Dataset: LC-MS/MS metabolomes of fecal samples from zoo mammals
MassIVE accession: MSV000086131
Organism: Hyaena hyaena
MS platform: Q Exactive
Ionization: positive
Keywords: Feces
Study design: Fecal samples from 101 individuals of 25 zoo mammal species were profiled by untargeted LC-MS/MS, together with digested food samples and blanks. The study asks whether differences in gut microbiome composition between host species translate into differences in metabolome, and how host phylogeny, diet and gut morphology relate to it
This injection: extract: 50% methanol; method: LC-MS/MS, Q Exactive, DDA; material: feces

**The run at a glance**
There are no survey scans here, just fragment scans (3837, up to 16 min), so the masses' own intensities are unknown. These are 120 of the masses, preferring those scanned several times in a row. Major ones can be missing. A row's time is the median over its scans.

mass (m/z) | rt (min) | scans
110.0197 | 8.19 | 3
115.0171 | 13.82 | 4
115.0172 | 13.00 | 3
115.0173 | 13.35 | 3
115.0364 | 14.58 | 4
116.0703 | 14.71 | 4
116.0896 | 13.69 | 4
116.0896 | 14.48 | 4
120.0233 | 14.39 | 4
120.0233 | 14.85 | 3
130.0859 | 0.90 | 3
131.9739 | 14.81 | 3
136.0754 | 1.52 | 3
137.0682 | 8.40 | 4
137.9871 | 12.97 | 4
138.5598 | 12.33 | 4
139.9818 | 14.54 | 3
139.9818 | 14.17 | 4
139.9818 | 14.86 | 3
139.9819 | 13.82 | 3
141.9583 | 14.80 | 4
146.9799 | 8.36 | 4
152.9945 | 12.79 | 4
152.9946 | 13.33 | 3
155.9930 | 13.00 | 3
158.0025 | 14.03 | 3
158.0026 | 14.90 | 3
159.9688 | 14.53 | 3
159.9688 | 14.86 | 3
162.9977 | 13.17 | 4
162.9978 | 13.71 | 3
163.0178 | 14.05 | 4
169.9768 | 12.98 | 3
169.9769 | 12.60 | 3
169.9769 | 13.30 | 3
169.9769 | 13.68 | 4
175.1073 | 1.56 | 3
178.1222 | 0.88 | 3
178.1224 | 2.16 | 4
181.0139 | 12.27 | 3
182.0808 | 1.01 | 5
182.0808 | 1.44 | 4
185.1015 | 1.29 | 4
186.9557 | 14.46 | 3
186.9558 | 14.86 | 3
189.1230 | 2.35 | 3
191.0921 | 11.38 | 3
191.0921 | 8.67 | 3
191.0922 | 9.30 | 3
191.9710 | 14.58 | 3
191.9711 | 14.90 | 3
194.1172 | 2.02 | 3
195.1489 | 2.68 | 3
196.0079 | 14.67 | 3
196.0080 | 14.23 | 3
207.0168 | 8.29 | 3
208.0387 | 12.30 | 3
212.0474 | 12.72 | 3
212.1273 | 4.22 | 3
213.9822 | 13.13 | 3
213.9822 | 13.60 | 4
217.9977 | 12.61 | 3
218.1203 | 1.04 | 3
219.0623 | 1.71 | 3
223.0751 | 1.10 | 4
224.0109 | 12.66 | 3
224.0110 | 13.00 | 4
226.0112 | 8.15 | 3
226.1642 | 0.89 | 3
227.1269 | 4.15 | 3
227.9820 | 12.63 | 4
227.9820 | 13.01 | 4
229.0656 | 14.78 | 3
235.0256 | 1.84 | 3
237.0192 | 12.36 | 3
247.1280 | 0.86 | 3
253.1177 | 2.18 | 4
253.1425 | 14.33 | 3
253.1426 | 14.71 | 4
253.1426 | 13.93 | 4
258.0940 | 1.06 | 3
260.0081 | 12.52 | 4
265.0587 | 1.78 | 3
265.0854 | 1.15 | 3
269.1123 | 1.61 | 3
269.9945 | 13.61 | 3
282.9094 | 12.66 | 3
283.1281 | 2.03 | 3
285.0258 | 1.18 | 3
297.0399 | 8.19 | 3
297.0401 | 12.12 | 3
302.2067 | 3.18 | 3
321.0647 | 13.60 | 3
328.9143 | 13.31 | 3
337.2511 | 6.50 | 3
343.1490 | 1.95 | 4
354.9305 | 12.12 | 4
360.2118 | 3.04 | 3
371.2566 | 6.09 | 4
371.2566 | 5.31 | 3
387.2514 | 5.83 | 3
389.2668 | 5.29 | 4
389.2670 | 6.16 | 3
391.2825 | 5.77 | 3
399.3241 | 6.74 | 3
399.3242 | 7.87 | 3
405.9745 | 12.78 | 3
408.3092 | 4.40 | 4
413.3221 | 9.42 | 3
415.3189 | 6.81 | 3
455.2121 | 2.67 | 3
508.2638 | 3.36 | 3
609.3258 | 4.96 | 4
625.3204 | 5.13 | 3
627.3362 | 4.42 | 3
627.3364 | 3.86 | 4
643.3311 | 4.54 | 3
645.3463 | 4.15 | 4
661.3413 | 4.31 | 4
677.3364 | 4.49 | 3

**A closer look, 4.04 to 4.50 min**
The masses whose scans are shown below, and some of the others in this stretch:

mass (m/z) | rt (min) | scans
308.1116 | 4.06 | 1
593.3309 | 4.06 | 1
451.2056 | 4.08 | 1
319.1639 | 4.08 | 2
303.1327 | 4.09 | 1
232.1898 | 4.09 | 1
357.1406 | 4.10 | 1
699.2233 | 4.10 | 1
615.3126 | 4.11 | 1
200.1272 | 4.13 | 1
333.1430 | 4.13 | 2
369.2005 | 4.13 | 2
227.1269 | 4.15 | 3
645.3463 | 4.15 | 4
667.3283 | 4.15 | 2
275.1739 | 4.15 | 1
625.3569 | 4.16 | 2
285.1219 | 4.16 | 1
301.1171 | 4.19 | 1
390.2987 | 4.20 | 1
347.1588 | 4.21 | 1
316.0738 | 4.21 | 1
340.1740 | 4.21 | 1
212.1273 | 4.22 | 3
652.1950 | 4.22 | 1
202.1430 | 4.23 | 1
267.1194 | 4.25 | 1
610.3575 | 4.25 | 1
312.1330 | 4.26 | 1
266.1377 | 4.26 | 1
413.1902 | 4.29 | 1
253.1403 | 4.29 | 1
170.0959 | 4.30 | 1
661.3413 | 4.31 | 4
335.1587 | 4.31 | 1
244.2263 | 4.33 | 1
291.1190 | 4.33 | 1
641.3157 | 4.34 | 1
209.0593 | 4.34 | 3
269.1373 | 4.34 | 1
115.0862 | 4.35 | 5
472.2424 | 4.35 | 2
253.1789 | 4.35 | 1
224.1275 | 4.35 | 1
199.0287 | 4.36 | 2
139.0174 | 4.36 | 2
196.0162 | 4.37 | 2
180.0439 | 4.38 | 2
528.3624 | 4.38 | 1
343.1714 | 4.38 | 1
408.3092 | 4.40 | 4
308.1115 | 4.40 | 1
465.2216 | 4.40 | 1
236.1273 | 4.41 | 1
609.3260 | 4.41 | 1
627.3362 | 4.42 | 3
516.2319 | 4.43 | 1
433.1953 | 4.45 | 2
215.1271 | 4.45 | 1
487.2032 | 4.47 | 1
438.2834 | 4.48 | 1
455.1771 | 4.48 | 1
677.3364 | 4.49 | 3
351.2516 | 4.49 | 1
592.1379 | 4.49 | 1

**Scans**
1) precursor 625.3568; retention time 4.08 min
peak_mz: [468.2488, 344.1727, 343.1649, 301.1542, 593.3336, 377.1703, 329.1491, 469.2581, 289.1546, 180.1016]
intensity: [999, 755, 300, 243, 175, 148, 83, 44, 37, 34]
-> Likely formula C34H48N4O7 ([M+H]+, ion C34H49N4O7+). (p = 0.97).
Peaks: 301.1542 = C17H21N2O3+; 329.1491 = C18H21N2O4+; 343.1649 = C19H23N2O4+; 344.1727 = C19H24N2O4+•; 377.1703 = C19H25N2O6+; 468.2488 = C26H34N3O5+; 469.2581 = C28H37O6+; 593.3336 = C33H45N4O6+ (CH4O lost)

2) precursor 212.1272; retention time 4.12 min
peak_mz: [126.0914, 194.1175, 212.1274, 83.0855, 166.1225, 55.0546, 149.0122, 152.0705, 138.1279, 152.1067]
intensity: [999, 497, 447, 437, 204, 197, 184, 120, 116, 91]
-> The ion is C11H18NO3+. (p = 0.99).
Peaks: 55.0546 = C4H7+; 83.0855 = C6H11+; 126.0914 = C7H12NO+ (C4H6O2 lost); 138.1279 = C9H16N+ (C2H2O3 lost); 152.0705 = C8H10NO2+ (C3H8O lost); 152.1067 = C9H14NO+ (C2H4O2 lost); 166.1225 = C10H16NO+ (CH2O2 lost); 194.1175 = C11H16NO2+ (H2O lost); 212.1274 = C11H18NO3+ precursor

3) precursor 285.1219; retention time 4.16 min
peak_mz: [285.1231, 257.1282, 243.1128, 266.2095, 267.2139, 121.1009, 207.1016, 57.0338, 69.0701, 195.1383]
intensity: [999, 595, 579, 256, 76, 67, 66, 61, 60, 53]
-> Tentative composition C16H17N2O3+. (p = 0.53).
Peaks: 57.0338 = C3H5O+; 69.0701 = C5H9+; 121.1009 = C9H13+; 207.1016 = C12H15O3+ (C4H2N2 lost); 243.1128 = C14H15N2O2+ (C2H2O lost); 257.1282 = C15H17N2O2+ (CO lost); 285.1231 = C16H17N2O3+ precursor

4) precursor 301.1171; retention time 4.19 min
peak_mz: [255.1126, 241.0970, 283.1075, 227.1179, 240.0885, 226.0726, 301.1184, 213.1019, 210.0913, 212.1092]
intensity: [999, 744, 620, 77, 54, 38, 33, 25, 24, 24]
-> The ion is C16H17N2O4+. (p = 1.00).
Peaks: 227.1179 = C14H15N2O+ (C2H2O3 lost); 241.0970 = C14H13N2O2+ (C2H4O2 lost); 255.1126 = C15H15N2O2+ (CH2O2 lost); 283.1075 = C16H15N2O3+ (H2O lost); 301.1184 = C16H17N2O4+ precursor

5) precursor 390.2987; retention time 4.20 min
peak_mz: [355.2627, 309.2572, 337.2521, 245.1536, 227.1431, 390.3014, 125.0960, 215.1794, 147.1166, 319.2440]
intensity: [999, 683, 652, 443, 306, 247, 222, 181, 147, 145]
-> The ion is C24H40NO3+. (p = 0.98). Class: Steroids and steroid derivatives.
Peaks: 125.0960 = C8H13O+; 147.1166 = C11H15+; 215.1794 = C16H23+; 245.1536 = C16H21O2+; 309.2572 = C23H33+; 337.2521 = C24H33O+ (2 H2O + NH3 lost); 355.2627 = C24H35O2+ (H2O + NH3 lost); 390.3014 = C24H40NO3+ precursor

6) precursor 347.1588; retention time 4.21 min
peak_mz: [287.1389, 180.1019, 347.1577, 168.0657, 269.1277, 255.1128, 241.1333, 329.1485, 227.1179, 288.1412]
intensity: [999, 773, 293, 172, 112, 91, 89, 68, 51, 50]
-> The ion is C18H23N2O5+. (p = 0.92).
Peaks: 168.0657 = C8H10NO3+; 180.1019 = C10H14NO2+; 227.1179 = C14H15N2O+; 241.1333 = C15H17N2O+; 255.1128 = C15H15N2O2+ (C3H8O3 lost); 269.1277 = C16H17N2O2+ (C2H6O3 lost); 287.1389 = C16H19N2O3+ (C2H4O2 lost); 329.1485 = C18H21N2O4+ (H2O lost); 347.1577 = C18H23N2O5+ precursor

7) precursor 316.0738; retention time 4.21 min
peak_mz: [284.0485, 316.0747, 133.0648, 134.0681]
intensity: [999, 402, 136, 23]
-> Likely formula C15H13N3O3S ([M+H]+, ion C15H14N3O3S+). (p = 0.86).
Chance of each structure for C15H13N3O3S [M+H]+: COC(=O)Nc1nc2cc(Sc3ccc(O)cc3)ccc2[nH]1 0.43; other 0.57
Peaks: 133.0648 = C9H9O+; 284.0485 = C14H10N3O2S+ (CH4O lost); 316.0747 = C15H14N3O3S+ precursor

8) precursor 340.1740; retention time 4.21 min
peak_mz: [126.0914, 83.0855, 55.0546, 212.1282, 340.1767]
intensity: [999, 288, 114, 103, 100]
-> The ion is best explained as C17H26NO6+.
Peaks: 55.0546 = C4H7+; 83.0855 = C6H11+; 126.0914 = C7H12NO+; 212.1282 = C11H18NO3+; 340.1767 = C17H26NO6+ precursor

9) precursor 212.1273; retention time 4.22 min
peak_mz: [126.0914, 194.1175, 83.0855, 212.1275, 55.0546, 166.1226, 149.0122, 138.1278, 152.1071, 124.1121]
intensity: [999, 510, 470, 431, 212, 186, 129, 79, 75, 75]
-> The ion is C11H18NO3+. (p = 0.99).
Peaks: 55.0546 = C4H7+; 83.0855 = C6H11+; 124.1121 = C8H14N+ (C3H4O3 lost); 126.0914 = C7H12NO+ (C4H6O2 lost); 138.1278 = C9H16N+ (C2H2O3 lost); 152.1071 = C9H14NO+ (C2H4O2 lost); 166.1226 = C10H16NO+ (CH2O2 lost); 194.1175 = C11H16NO2+ (H2O lost); 212.1275 = C11H18NO3+ precursor

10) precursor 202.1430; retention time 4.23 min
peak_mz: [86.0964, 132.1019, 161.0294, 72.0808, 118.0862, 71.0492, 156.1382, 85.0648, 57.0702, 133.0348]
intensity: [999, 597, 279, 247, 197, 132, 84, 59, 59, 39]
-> Likely formula C10H19NO3 ([M+H]+, ion C10H20NO3+). (p = 0.97). Class: Carboxylic acids and derivatives.
Peaks: 57.0702 = C4H9+; 71.0492 = C4H7O+; 72.0808 = C4H10N+; 85.0648 = C5H9O+; 86.0964 = C5H12N+; 118.0862 = C5H12NO2+ (C5H8O lost); 132.1019 = C6H14NO2+ (C4H6O lost); 156.1382 = C9H18NO+ (CH2O2 lost)

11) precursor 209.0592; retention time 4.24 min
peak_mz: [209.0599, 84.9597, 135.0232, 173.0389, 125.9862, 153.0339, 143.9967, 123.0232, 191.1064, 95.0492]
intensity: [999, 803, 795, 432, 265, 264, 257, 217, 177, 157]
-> Neutral losses: 2 H2O to 173.0389. Small ions: 95.0492 C6H7O+.

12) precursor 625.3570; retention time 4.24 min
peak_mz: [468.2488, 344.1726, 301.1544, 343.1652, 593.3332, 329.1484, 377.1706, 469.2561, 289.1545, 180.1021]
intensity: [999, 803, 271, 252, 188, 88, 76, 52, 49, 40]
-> Likely formula C34H48N4O7 ([M+H]+, ion C34H49N4O7+). (p = 0.97).
Peaks: 180.1021 = C10H14NO2+; 289.1545 = C16H21N2O3+; 301.1544 = C17H21N2O3+; 329.1484 = C18H21N2O4+; 343.1652 = C19H23N2O4+; 344.1726 = C19H24N2O4+•; 377.1706 = C19H25N2O6+; 468.2488 = C26H34N3O5+; 593.3332 = C33H45N4O6+ (CH4O lost)

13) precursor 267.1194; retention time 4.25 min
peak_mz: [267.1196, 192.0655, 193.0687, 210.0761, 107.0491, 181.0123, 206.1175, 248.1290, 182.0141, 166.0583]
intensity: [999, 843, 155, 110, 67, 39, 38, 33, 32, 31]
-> Tentative composition C12H20NaO5+. This spectrum alone may not be enough to confirm it.

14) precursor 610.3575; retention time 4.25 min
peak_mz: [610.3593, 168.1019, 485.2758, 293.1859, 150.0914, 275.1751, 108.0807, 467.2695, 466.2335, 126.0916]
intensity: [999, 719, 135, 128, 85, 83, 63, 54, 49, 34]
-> Tentative composition C33H48N5O6+. (p = 0.73).
Peaks: 108.0807 = C7H10N+; 126.0916 = C7H12NO+; 150.0914 = C9H12NO+; 168.1019 = C9H14NO2+; 275.1751 = C16H23N2O2+; 293.1859 = C16H25N2O3+; 466.2335 = C26H32N3O5+; 467.2695 = C31H35N2O2+; 485.2758 = C26H37N4O5+; 610.3593 = C33H48N5O6+ precursor

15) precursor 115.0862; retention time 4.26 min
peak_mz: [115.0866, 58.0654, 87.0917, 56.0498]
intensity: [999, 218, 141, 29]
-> Tentatively 1,3-Dimethyl-2-imidazolidinone, CN1CCN(C)C1=O (C5H10N2O, [M+H]+). (p = 0.68).
Chance of each structure for C5H10N2O [M+H]+: 1,3-Dimethyl-2-imidazolidinone, CN1CCN(C)C1=O 0.68; 1-methylpiperazin-2-one, CN1CCNCC1=O 0.07; other 0.25
Peaks: 56.0498 = C3H6N+ (C2H5NO lost); 58.0654 = C3H8N+ (C2H3NO lost); 87.0917 = C4H11N2+ (CO lost); 115.0866 = C5H11N2O+ precursor

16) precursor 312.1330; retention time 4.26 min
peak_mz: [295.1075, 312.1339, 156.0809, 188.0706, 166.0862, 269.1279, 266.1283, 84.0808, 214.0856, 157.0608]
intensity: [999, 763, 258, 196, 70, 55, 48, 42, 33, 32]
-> Likely formula C17H17N3O3 ([M+H]+, ion C17H18N3O3+). (p = 0.83).
Peaks: 84.0808 = C5H10N+; 156.0809 = C11H10N+; 166.0862 = C9H12NO2+; 188.0706 = C11H10NO2+; 266.1283 = C16H16N3O+ (CH2O2 lost); 269.1279 = C16H17N2O2+ (HNCO lost); 295.1075 = C17H15N2O3+ (NH3 lost); 312.1339 = C17H18N3O3+ precursor

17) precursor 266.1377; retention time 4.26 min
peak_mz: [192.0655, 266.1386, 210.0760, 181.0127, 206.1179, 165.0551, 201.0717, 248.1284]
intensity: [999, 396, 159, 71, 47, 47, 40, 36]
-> The ion is C14H20NO4+. (p = 0.98).
Peaks: 165.0551 = C9H9O3+; 192.0655 = C10H10NO3+ (C4H10O lost); 206.1179 = C12H16NO2+ (C2H4O2 lost); 210.0760 = C10H12NO4+ (C4H8 lost); 266.1386 = C14H20NO4+ precursor

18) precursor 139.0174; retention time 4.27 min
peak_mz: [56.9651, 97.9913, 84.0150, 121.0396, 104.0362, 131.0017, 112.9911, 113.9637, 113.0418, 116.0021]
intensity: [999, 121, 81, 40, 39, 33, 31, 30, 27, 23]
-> Likely calcium adduct ion: CaC4H7N2O+. (p = 0.92)

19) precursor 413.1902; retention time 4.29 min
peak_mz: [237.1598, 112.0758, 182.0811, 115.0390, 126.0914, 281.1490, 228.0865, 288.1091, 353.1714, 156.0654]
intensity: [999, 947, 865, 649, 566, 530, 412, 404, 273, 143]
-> Tentative composition C19H29N2O8+. (p = 0.80).
Peaks: 112.0758 = C6H10NO+; 115.0390 = C5H7O3+; 126.0914 = C7H12NO+; 156.0654 = C7H10NO3+; 182.0811 = C9H12NO3+; 228.0865 = C10H14NO5+; 237.1598 = C13H21N2O2+; 281.1490 = C14H21N2O4+; 353.1714 = C17H25N2O6+ (C2H4O2 lost)

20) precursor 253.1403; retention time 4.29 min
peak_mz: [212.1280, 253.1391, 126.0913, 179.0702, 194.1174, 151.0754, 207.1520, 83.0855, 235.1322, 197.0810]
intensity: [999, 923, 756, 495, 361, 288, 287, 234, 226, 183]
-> Small ions: 83.0855 C6H11+.

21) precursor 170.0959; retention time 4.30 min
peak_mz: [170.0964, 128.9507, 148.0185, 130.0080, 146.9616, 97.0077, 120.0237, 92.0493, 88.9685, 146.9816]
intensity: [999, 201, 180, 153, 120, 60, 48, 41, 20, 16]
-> Tentative composition C12H12N+.

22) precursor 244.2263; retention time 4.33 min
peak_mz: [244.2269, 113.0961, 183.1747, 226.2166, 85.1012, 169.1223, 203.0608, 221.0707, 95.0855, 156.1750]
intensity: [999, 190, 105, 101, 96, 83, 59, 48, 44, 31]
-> Likely formula C14H29NO2 ([M+H]+, ion C14H30NO2+). (p = 0.91).
Chance of each structure for C14H29NO2 [M+H]+: CCCCCCC(=O)CCCCCNCCO (in silico) 0.12; other 0.88
Peaks: 85.1012 = C6H13+; 95.0855 = C7H11+; 113.0961 = C7H13O+; 156.1750 = C10H22N+ (C4H8O2 lost); 183.1747 = C12H23O+ (C2H7NO lost); 226.2166 = C14H28NO+ (H2O lost); 244.2269 = C14H30NO2+ precursor

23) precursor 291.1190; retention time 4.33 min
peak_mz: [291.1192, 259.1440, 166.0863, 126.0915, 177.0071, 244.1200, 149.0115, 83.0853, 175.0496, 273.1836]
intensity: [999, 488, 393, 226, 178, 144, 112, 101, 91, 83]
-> The ion is C14H20NaO5+. This ion alone may not settle the call. Some main peaks are unassigned, so the spectrum may be mixed.

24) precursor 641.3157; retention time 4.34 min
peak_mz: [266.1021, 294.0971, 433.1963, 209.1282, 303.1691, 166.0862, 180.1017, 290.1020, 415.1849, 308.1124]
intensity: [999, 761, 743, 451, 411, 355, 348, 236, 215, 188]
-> Formula candidates: C33H45N4O9+, score 0.10.

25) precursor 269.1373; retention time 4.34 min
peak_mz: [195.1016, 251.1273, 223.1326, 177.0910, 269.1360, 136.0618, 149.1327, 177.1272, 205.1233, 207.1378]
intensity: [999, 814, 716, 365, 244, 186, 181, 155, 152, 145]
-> The ion is C14H21O5+. (p = 0.99).
Peaks: 149.1327 = C11H17+; 177.0910 = C11H13O2+ (C3H8O3 lost); 177.1272 = C12H17O+ (C2H4O4 lost); 195.1016 = C11H15O3+ (C3H6O2 lost); 207.1378 = C13H19O2+ (CH2O3 lost); 223.1326 = C13H19O3+ (CH2O2 lost); 251.1273 = C14H19O4+ (H2O lost); 269.1360 = C14H21O5+ precursor

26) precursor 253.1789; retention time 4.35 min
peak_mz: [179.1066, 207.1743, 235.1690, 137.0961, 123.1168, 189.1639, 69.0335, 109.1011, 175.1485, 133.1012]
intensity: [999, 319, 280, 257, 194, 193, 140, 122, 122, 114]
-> Likely formula C15H24O3 ([M+H]+, ion C15H25O3+). (p = 0.94).
Peaks: 69.0335 = C4H5O+; 109.1011 = C8H13+; 123.1168 = C9H15+; 133.1012 = C10H13+; 137.0961 = C9H13O+; 175.1485 = C13H19+ (C2H6O3 lost); 179.1066 = C11H15O2+ (C4H10O lost); 189.1639 = C14H21+ (CH2O2 + H2O lost); 207.1743 = C14H23O+ (CH2O2 lost); 235.1690 = C15H23O2+ (H2O lost)

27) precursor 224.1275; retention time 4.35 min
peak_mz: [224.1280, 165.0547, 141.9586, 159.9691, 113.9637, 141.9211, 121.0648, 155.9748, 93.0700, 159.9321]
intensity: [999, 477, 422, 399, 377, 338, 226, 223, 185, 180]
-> The ion is C12H18NO3+. This scan alone may not settle the call. Some main peaks are unassigned, so the spectrum may be mixed.

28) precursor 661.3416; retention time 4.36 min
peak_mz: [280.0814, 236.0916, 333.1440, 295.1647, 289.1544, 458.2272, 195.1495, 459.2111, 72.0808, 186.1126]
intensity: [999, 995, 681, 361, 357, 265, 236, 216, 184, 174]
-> Tentative composition C33H49N4O10+. This ion alone may not settle the call. (p = 0.68).
Peaks: 72.0808 = C4H10N+; 186.1126 = C9H16NO3+; 195.1495 = C11H19N2O+; 236.0916 = C12H14NO4+; 280.0814 = C13H14NO6+; 289.1544 = C16H21N2O3+; 295.1647 = C15H23N2O4+; 333.1440 = C17H21N2O5+; 458.2272 = C24H32N3O6+; 459.2111 = C24H31N2O7+

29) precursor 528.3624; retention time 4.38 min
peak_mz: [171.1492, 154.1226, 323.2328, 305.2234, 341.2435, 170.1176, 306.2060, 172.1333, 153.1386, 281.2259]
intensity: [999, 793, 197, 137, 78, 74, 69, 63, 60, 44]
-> Formula candidates: C27H50N3O7+, score 0.39. Small ions: 172.1333 C9H18NO2+, 171.1492 C9H19N2O+, 170.1176 C9H16NO2+, 154.1226 C9H16NO+, 153.1386 C9H17N2+.

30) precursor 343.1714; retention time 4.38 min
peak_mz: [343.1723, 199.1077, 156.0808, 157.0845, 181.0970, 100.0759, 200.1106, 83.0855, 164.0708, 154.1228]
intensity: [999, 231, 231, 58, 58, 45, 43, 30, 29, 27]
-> Tentative composition C15H28NaO7+. This ion alone may not settle the call.

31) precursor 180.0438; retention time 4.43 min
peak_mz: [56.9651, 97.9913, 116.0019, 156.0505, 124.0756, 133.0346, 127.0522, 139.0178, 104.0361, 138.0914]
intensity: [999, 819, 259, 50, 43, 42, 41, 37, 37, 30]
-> Likely calcium adduct ion: CaC6H10N3O+. (p = 0.94)

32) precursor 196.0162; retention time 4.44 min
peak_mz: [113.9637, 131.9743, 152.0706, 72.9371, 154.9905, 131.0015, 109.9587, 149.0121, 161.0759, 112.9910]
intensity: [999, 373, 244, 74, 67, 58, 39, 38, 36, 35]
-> Likely iron adduct ion: FeC6H10N3O+. (p = 0.86)

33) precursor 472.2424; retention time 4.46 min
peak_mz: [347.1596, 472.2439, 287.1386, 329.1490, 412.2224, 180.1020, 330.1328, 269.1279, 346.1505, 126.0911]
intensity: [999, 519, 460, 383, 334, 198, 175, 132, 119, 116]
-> Likely formula C25H33N3O6 ([M+H]+, ion C25H34N3O6+). (p = 0.90). Class: Tetrapyrroles and derivatives.
Peaks: 126.0911 = C7H12NO+; 180.1020 = C10H14NO2+; 269.1279 = C16H17N2O2+; 287.1386 = C16H19N2O3+; 329.1490 = C18H21N2O4+; 330.1328 = C18H20NO5+; 347.1596 = C18H23N2O5+; 412.2224 = C23H30N3O4+ (C2H4O2 lost); 472.2439 = C25H34N3O6+ precursor

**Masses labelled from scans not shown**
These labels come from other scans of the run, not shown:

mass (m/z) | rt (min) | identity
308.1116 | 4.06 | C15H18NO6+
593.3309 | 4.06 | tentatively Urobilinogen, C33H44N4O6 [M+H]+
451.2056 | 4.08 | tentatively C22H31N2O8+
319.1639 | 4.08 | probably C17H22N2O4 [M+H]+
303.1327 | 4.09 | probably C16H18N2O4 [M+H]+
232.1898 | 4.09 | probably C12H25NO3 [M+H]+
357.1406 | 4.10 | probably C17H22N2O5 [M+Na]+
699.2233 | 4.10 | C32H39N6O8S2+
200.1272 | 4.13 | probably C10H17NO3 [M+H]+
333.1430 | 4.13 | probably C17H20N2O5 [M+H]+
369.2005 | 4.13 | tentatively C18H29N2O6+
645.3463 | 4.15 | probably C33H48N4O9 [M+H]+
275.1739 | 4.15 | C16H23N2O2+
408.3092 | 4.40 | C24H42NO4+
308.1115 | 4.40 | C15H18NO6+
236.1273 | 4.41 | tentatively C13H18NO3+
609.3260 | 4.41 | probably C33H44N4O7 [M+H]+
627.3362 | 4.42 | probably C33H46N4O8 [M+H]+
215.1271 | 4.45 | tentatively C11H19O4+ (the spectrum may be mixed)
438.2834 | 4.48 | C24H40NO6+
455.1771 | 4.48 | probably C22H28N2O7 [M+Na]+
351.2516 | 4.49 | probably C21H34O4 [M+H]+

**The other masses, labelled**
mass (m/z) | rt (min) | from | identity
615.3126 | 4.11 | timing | probably [M+Na]+ of the molecule that gives 593.3309 (tentatively Urobilinogen)
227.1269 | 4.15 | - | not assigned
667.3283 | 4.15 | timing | probably [M+Na]+ of the molecule that gives 645.3463 (C33H48N4O9)
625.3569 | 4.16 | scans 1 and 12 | probably C34H48N4O7 [M+H]+
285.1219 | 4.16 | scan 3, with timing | probably [M+H-H2O]+ of the molecule that gives 303.1327 (C16H18N2O4)
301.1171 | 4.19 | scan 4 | C16H17N2O4+
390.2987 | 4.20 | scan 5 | C24H40NO3+
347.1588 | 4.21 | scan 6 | C18H23N2O5+
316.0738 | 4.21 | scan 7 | probably C15H13N3O3S [M+H]+
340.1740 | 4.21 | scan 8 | C17H26NO6+
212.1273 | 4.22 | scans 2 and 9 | C11H18NO3+
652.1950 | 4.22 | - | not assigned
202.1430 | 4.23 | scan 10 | probably C10H19NO3 [M+H]+
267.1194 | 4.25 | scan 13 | tentatively C12H20NaO5+
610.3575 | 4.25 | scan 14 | tentatively C33H48N5O6+
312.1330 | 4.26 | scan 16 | probably C17H17N3O3 [M+H]+
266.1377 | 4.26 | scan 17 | C14H20NO4+
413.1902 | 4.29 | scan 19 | tentatively C19H29N2O8+
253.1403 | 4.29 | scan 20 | not assigned
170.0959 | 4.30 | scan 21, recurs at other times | tentatively C12H12N+ (perhaps background, or a peak's tail)
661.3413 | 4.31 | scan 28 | tentatively C33H49N4O10+
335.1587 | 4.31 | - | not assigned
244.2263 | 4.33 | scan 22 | probably C14H29NO2 [M+H]+
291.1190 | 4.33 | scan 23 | probably C14H20NaO5+ (the spectrum may be mixed)
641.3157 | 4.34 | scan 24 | not assigned
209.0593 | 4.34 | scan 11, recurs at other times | not assigned (perhaps background, or a peak's tail)
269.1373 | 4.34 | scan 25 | C14H21O5+
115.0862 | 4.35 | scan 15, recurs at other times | tentatively 1,3-Dimethyl-2-imidazolidinone, C5H10N2O [M+H]+ (perhaps background, or a peak's tail)
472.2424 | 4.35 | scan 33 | probably C25H33N3O6 [M+H]+
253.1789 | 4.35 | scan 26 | probably C15H24O3 [M+H]+
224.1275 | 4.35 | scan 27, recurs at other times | probably C12H18NO3+ (the spectrum may be mixed) (perhaps background, or a peak's tail)
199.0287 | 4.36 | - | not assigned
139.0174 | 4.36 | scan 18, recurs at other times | probably a calcium adduct ion (perhaps background, or a peak's tail)
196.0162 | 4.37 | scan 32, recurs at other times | probably an iron adduct ion (perhaps background, or a peak's tail)
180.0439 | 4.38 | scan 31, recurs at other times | probably a calcium adduct ion (perhaps background, or a peak's tail)
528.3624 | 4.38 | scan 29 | not assigned
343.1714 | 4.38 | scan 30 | tentatively C15H28NaO7+
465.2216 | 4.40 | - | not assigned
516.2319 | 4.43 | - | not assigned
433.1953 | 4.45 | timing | probably [M+H]+ of the molecule that gives 455.1771 (C22H28N2O7)
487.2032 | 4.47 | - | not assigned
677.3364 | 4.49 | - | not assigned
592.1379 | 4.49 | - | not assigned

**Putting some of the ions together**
- At 4.06 min, 2 masses probably come from one molecule, tentatively Urobilinogen (C33H44N4O6): 593.3309 [M+H]+ and 615.3126 [M+Na]+.
- At 4.09 min, 2 masses probably come from one molecule, C16H18N2O4: 303.1327 [M+H]+ and 285.1219 [M+H-H2O]+.
- At 4.15 min, 2 masses probably come from one molecule, C33H48N4O9: 645.3463 [M+H]+ and 667.3283 [M+Na]+.
- At 4.48 min, 2 masses probably come from one molecule, C22H28N2O7: 455.1771 [M+Na]+ and 433.1953 [M+H]+.